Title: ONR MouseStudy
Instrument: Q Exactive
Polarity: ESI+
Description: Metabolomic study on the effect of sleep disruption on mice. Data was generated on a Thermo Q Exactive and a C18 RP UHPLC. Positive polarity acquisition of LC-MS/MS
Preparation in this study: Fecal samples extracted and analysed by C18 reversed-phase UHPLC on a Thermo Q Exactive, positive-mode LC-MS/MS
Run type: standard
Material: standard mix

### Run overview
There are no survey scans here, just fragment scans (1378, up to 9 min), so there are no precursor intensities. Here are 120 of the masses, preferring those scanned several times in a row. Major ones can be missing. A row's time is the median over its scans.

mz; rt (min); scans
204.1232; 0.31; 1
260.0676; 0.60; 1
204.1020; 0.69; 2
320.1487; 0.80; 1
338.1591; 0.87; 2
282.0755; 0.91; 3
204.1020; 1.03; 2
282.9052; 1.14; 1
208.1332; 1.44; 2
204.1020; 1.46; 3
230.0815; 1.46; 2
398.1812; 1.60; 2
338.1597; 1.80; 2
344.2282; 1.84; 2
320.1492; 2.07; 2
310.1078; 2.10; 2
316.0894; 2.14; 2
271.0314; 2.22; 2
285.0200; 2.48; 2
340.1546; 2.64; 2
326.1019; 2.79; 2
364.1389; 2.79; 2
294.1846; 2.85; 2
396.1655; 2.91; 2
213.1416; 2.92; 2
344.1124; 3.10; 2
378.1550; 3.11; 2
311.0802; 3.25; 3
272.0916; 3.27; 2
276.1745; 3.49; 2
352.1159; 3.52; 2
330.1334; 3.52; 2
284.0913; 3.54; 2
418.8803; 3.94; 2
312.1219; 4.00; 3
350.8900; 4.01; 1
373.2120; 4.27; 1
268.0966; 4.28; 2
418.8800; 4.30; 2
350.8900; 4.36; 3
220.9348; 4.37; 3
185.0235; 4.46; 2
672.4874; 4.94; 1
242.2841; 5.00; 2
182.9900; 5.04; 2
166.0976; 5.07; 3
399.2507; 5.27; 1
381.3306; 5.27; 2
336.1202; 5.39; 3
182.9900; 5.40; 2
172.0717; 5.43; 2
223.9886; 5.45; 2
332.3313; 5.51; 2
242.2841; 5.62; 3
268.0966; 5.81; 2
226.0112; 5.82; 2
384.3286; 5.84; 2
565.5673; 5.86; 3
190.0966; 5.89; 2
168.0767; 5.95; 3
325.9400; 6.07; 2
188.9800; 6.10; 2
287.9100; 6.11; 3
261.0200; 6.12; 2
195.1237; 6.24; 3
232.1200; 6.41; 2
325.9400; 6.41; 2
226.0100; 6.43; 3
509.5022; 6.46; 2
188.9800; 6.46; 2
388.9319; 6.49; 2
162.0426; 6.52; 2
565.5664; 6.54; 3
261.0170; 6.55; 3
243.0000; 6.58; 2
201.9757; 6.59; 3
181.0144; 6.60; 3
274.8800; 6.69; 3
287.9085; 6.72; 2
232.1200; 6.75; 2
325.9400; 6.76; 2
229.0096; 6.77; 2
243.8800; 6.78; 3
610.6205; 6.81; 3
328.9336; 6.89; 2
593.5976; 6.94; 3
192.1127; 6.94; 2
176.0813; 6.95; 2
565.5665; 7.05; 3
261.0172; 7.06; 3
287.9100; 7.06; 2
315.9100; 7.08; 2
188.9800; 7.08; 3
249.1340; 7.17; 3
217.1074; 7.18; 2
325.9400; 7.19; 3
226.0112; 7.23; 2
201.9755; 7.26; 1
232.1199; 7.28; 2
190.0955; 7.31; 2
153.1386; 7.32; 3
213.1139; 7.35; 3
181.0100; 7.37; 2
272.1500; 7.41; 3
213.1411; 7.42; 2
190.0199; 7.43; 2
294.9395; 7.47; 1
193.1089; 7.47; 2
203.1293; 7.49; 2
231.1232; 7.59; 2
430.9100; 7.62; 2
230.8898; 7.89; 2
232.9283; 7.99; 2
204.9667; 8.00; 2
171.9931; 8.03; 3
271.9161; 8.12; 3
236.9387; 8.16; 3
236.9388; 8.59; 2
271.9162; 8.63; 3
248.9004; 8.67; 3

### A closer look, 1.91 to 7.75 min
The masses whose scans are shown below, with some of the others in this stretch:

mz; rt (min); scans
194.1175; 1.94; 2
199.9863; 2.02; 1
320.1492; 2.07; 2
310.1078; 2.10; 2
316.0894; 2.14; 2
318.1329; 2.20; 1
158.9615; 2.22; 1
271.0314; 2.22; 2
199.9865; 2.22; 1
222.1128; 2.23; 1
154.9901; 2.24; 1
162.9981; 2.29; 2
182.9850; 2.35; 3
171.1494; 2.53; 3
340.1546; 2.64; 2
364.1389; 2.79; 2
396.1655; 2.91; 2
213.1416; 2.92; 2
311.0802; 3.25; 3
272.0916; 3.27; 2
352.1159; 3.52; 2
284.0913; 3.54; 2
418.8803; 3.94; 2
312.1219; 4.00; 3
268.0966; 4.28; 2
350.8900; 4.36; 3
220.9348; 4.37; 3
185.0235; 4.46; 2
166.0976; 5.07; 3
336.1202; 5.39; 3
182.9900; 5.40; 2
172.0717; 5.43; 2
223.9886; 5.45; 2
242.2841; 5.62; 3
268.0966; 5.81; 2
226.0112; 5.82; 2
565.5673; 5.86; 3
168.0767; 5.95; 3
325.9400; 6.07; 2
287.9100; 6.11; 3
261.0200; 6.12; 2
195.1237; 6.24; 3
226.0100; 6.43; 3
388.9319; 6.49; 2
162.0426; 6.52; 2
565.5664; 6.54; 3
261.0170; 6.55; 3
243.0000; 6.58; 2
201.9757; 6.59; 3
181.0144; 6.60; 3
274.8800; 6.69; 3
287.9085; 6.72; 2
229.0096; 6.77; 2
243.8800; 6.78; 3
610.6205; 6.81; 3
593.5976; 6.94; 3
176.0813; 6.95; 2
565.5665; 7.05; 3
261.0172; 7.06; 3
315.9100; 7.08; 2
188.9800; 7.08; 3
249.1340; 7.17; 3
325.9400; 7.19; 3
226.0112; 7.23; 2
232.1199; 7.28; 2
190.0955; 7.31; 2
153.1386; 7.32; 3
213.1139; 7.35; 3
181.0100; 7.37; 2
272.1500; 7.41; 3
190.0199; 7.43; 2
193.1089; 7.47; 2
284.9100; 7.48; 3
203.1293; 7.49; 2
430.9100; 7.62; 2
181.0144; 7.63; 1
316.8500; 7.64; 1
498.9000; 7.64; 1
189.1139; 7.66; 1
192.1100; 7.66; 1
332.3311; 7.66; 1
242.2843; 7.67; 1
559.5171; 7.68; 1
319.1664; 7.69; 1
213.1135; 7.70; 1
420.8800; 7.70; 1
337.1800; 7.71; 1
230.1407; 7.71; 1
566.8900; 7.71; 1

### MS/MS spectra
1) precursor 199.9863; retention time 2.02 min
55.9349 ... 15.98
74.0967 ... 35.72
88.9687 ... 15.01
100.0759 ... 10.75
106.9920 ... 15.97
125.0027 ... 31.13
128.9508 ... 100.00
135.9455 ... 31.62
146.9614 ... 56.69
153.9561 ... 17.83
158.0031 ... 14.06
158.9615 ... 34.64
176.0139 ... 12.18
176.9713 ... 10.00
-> Likely inorganic or metal-containing ion.

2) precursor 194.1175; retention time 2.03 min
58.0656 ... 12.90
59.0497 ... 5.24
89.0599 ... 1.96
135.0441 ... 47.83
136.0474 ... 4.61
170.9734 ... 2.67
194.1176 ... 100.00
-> Ion C11H16NO2+, likely [M]+ of C11H16NO2; structure open.
Chance of each structure for C11H16NO2 [M]+: 0.56 (4-carboxyphenyl)methyl-trimethylazanium, C[N+](C)(C)Cc1ccc(C(=O)O)cc1; 0.06 (3-carboxyphenyl)methyl-trimethylazanium, C[N+](C)(C)Cc1cccc(C(=O)O)c1; 0.38 none of these
Peaks: 194.1176 = C11H16NO2+ precursor; 135.0441 = C8H7O2+ loss of C3H9N; 59.0497 = C3H7O+ loss of C8H9NO; 58.0656 = C3H8N+ loss of C8H8O2

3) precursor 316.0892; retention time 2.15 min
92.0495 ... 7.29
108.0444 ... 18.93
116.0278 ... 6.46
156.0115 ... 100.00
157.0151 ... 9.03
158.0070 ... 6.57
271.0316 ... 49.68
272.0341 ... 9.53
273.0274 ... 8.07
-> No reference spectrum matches. No confident formula. Losses from the precursor: C2H7N to 271.0316. Fragments with one fitting formula: 92.0495 C6H6N+.

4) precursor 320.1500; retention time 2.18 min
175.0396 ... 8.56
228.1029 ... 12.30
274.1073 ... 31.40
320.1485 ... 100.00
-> Ion C17H22NO5+, likely [M+H]+ of C17H21NO5; structure open. This scan alone may not settle the call.
Peaks: 320.1485 = C17H22NO5+ precursor; 274.1073 = C15H16NO4+ loss of C2H6O; 228.1029 = C14H14NO2+ loss of C3H8O3; 175.0396 = C10H7O3+ loss of C7H15NO2

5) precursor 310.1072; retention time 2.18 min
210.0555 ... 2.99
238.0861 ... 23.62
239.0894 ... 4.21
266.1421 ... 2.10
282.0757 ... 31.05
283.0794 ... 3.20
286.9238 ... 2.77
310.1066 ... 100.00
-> Best ion formula, uncertain: C18H16NO4+.
Peaks: 310.1066 = C18H16NO4+ precursor; 282.0757 = C16H12NO4+ loss of C2H4; 238.0861 = C15H12NO2+ loss of C3H4O2; 210.0555 = C13H8NO2+ loss of C5H8O2

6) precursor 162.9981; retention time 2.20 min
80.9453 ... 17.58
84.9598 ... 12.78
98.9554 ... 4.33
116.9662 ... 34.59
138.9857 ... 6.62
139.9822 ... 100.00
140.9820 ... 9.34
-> Likely inorganic or metal-containing ion.

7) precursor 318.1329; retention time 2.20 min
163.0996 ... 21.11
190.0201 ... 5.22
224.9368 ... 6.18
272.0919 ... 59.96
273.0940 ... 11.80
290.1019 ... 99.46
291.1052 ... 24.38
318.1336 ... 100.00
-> Ion C17H20NO5+, likely [M+H]+ of C17H19NO5; structure open.
Peaks: 318.1336 = C17H20NO5+ precursor; 290.1019 = C15H16NO5+ loss of C2H4; 272.0919 = C15H14NO4+ loss of C2H6O; 163.0996 = C10H13NO+•

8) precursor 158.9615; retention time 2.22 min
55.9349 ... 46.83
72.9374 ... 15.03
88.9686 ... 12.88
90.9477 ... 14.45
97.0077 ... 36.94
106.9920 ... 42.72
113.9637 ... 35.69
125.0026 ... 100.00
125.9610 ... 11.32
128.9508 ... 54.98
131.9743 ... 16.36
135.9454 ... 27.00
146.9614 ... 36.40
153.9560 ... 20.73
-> Likely salt cluster ion.

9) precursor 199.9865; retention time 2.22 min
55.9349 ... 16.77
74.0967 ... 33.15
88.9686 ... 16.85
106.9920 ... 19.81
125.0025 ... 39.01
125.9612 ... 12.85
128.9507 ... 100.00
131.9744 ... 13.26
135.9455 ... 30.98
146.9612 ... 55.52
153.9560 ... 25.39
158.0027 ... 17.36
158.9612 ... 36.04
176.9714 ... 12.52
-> Likely inorganic or metal-containing ion.

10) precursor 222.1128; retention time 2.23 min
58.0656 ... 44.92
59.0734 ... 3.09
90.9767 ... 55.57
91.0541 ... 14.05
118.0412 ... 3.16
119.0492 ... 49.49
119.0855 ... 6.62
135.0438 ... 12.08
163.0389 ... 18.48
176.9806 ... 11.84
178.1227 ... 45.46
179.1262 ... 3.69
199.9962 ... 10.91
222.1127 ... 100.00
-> Ion formula C12H16NO3+; adduct and structure open.
Chance of each structure for C12H16NO3 [M]+: 0.09 C[N+](C)(C)CC(=O)c1ccc(C(=O)O)cc1 (in silico); 0.07 C[N+](C)(C)C(C(=O)O)C(=O)c1ccccc1 (in silico); 0.84 none of these
Peaks: 222.1127 = C12H16NO3+ precursor; 178.1227 = C11H16NO+ loss of CO2; 163.0389 = C9H7O3+ loss of C3H9N; 135.0438 = C8H7O2+ loss of C4H9NO; 119.0855 = C9H11+ loss of C3H5NO3; 119.0492 = C8H7O+ loss of C4H9NO2; 91.0541 = C7H7+ loss of C5H9NO3; 58.0656 = C3H8N+ loss of C9H8O3

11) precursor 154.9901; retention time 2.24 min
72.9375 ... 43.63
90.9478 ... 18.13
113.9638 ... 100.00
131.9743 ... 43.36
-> Likely inorganic or metal-containing ion.

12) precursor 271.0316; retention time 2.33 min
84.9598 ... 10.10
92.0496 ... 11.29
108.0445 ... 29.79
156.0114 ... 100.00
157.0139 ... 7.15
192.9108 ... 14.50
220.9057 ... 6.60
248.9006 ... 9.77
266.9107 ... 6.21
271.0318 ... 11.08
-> [M+H]+ of C9H10N4O2S2, probably sulfamethizole, Cc1nnc(NS(=O)(=O)c2ccc(N)cc2)s1.
Chance of each structure for C9H10N4O2S2 [M+H]+: 0.78 sulfamethizole, Cc1nnc(NS(=O)(=O)c2ccc(N)cc2)s1; 0.07 Cc1nsc(NS(=O)(=O)c2ccc(N)cc2)n1; 0.15 none of these
Peaks: 271.0318 = C9H11N4O2S2+ precursor; 156.0114 = C6H6NO2S+ loss of C3H5N3S; 108.0445 = C6H6NO+ loss of C3H5N3OS2; 92.0496 = C6H6N+ loss of C3H5N3O2S2

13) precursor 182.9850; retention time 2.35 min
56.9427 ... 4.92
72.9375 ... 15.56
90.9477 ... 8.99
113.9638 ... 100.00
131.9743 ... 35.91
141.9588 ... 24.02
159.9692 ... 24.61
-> Likely inorganic or metal-containing ion.

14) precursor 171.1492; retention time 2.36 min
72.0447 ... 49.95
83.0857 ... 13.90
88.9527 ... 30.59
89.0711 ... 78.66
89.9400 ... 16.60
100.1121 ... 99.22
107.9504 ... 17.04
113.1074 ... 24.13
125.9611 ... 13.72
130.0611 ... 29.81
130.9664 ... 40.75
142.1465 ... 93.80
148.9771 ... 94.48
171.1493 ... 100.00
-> Ion C9H19N2O+, likely [M+H]+ of C9H18N2O; structure open.
Chance of each structure for C9H18N2O [M+H]+: 0.32 3-Cyclohexyl-1,1-dimethylurea, CN(C)C(=O)NC1CCCCC1; 0.04 1-Cyclohexyl-3-ethylurea, CCNC(=O)NC1CCCCC1; 0.64 none of these
Peaks: 171.1493 = C9H19N2O+ precursor; 113.1074 = C6H13N2+ loss of C3H6O; 100.1121 = C6H14N+ loss of C3H5NO; 89.0711 = C3H9N2O+ loss of C6H10; 83.0857 = C6H11+ loss of C3H8N2O; 72.0447 = C3H6NO+ loss of C6H13N

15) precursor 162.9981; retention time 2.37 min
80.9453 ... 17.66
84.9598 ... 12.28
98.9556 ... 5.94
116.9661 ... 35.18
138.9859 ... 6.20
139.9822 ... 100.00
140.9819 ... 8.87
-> Likely inorganic or metal-containing ion.

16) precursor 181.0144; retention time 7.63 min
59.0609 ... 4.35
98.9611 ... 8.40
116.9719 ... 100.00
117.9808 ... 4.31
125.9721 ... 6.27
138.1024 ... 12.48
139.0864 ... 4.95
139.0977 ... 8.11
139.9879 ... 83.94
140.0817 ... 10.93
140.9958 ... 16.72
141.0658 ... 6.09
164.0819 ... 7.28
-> Reads as nickel adduct ion (NiC6H9N3+).

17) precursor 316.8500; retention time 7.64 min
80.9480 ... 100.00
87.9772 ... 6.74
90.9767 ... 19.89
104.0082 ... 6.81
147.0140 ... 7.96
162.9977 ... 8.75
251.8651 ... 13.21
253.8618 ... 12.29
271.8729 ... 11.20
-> Likely inorganic or metal-containing ion.

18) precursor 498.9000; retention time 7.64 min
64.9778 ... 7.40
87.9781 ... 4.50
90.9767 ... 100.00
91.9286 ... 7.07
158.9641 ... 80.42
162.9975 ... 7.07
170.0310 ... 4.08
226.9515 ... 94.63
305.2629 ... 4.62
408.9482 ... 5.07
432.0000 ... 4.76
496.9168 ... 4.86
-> Likely salt cluster ion.

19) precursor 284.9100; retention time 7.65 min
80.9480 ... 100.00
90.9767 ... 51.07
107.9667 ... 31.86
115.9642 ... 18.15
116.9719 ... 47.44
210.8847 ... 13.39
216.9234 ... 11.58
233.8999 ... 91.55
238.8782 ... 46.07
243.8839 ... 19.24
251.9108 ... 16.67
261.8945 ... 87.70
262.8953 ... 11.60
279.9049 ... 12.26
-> Likely inorganic or metal-containing ion.

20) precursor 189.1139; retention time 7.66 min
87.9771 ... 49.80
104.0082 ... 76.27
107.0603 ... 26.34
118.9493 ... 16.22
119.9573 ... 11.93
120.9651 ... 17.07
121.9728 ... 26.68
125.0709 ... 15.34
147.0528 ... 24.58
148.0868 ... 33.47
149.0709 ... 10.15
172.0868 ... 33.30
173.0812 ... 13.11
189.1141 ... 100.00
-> Best ion formula, uncertain: C10H13N4+.

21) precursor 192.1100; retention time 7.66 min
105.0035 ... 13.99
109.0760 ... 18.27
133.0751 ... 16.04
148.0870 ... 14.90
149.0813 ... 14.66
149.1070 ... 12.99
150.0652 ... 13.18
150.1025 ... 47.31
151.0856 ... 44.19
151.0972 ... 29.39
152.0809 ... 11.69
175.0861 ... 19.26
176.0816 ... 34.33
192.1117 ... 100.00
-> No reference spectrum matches. No confident formula. Fragments with one fitting formula: 109.0760 C6H9N2+.

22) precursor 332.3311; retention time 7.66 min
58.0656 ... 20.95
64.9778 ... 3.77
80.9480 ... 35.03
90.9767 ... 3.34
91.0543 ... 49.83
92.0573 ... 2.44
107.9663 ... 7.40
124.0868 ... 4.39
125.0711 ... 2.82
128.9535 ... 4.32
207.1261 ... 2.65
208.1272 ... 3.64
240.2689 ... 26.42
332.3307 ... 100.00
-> Tentatively Benzyl-dimethyl-tetradecylammonium, CCCCCCCCCCCCCC[N+](C)(C)Cc1ccccc1 or a related isomer (C23H42N, [M]+). Likely class: Benzene and substituted derivatives. This scan alone may not settle the call.
Peaks: 332.3307 = C23H42N+ precursor; 240.2689 = C16H34N+ loss of C7H8; 91.0543 = C7H7+; 58.0656 = C3H8N+

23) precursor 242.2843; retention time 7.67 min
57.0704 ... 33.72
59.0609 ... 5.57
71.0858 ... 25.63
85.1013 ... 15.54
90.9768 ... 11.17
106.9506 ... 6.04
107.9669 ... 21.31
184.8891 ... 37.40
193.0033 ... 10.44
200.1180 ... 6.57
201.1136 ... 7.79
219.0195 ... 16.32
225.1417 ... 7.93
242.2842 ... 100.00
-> Ion formula C16H36N+; adduct and structure open.

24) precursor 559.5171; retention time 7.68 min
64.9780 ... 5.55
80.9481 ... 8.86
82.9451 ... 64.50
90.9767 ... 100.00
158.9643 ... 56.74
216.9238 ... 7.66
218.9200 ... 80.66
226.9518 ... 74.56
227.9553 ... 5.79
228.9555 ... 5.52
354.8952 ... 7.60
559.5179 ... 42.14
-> Likely inorganic or metal-containing ion.

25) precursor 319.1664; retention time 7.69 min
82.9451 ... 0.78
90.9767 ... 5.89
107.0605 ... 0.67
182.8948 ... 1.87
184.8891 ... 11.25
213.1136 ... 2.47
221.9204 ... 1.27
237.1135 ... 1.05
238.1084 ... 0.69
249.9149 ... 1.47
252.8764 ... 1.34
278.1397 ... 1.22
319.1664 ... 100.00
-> Best ion formula, uncertain: C18H19N6+. This ion alone may not settle the call.

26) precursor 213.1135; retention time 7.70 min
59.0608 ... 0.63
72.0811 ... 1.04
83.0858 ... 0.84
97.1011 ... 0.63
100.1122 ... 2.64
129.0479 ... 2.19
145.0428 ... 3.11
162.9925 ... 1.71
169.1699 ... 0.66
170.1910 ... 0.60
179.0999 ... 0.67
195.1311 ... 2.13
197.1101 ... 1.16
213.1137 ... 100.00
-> Ion formula C12H13N4+; adduct and structure open. This ion alone may not settle the call.

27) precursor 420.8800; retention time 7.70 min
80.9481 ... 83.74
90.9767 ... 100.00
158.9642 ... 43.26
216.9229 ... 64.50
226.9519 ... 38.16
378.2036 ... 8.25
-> Likely inorganic or metal-containing ion.

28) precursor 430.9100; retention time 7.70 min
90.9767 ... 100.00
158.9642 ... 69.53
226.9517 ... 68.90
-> Likely salt cluster ion.

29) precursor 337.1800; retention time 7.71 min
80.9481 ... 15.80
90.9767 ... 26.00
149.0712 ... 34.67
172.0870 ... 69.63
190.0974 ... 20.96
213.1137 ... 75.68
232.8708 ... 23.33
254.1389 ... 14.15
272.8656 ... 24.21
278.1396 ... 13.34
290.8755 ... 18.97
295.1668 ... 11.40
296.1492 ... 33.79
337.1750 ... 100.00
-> Reads as calcium adduct ion (CaC16H29N2O3+).

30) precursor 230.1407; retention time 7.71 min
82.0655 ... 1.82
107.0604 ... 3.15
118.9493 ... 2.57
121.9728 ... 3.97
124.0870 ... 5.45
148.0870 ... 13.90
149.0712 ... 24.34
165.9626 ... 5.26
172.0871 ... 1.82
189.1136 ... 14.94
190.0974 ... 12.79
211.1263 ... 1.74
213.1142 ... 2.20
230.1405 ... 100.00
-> Best ion formula, uncertain: C12H16N5+.

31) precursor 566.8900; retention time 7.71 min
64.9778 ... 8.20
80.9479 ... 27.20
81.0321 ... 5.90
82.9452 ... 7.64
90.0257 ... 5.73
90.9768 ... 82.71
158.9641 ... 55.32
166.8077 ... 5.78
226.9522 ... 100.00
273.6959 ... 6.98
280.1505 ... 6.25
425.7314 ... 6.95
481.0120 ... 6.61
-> Likely salt cluster ion.

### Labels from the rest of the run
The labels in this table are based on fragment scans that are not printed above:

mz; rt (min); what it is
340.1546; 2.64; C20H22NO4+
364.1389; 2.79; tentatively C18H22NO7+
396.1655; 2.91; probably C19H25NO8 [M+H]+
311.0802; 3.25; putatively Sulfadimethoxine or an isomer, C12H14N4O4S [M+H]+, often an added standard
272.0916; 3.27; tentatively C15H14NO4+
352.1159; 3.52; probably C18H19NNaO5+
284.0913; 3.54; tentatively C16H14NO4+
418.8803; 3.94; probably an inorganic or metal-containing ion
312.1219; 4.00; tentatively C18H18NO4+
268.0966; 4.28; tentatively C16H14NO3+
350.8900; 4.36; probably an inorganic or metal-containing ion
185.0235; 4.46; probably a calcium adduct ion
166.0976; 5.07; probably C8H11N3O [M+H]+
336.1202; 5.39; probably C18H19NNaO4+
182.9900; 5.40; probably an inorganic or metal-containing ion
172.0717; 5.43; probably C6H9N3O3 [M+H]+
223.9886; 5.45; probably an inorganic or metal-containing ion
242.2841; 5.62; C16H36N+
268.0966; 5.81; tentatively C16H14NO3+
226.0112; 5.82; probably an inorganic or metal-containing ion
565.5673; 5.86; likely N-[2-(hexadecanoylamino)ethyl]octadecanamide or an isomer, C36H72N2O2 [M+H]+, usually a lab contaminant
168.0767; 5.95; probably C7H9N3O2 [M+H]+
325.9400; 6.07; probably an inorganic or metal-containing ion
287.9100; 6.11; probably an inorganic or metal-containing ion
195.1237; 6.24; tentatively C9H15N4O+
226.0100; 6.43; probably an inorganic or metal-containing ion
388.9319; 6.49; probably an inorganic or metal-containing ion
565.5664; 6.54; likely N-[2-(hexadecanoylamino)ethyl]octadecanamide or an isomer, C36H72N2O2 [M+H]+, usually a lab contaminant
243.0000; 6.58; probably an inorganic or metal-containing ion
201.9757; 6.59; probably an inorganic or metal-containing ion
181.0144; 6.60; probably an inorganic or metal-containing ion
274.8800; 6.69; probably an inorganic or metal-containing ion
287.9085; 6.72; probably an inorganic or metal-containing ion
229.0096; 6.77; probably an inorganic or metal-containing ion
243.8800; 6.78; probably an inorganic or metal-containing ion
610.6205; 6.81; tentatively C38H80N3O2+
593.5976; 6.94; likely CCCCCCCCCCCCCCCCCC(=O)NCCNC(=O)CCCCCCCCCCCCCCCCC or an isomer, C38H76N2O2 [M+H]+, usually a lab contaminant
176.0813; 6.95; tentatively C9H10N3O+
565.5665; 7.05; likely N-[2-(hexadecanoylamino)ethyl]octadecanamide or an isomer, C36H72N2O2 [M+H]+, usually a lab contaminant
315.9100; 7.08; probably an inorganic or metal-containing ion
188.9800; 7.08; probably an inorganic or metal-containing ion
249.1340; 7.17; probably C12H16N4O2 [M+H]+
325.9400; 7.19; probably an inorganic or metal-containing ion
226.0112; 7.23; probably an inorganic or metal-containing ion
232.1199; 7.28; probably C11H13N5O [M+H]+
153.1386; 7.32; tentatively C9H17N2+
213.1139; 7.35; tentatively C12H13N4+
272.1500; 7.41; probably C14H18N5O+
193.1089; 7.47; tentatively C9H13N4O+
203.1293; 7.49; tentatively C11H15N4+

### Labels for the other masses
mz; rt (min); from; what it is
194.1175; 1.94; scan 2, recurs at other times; probably C11H16NO2 [M]+ (perhaps background, or a peak's tail)
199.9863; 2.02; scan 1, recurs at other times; probably an inorganic or metal-containing ion (perhaps background, or a peak's tail)
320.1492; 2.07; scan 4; probably C17H21NO5 [M+H]+
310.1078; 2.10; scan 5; tentatively C18H16NO4+
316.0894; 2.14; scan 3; not assigned
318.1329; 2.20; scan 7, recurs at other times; probably C17H19NO5 [M+H]+ (perhaps background, or a peak's tail)
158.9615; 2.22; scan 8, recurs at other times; probably a salt cluster ion (perhaps background, or a peak's tail)
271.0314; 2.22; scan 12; likely sulfamethizole, C9H10N4O2S2 [M+H]+, often an added standard
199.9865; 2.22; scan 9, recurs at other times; probably an inorganic or metal-containing ion (perhaps background, or a peak's tail)
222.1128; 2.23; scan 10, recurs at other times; C12H16NO3+ (perhaps background, or a peak's tail)
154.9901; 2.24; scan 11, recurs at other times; probably an inorganic or metal-containing ion (perhaps background, or a peak's tail)
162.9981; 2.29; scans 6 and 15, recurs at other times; probably an inorganic or metal-containing ion (perhaps background, or a peak's tail)
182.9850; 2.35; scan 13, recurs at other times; probably an inorganic or metal-containing ion (perhaps background, or a peak's tail)
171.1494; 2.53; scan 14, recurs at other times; probably C9H18N2O [M+H]+ (perhaps background, or a peak's tail)
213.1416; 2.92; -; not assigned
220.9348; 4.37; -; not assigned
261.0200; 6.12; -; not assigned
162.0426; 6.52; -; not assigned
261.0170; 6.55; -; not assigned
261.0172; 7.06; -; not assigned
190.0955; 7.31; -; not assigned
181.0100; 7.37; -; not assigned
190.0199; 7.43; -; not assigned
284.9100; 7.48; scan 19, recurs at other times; probably an inorganic or metal-containing ion (perhaps background, or a peak's tail)
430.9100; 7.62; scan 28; probably a salt cluster ion
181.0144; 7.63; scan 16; probably a nickel adduct ion
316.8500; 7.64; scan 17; probably an inorganic or metal-containing ion
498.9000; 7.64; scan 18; probably a salt cluster ion
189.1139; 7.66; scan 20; tentatively C10H13N4+
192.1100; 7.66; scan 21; not assigned
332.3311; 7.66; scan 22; tentatively Benzyl-dimethyl-tetradecylammonium or an isomer, C23H42N [M]+, usually a lab contaminant
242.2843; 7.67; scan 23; probably C16H36N+
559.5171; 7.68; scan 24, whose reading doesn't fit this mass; not assigned
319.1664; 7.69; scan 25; tentatively C18H19N6+
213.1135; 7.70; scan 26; probably C12H13N4+
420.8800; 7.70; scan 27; probably an inorganic or metal-containing ion
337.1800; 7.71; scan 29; probably a calcium adduct ion
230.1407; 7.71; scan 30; tentatively C12H16N5+
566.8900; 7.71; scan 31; probably a salt cluster ion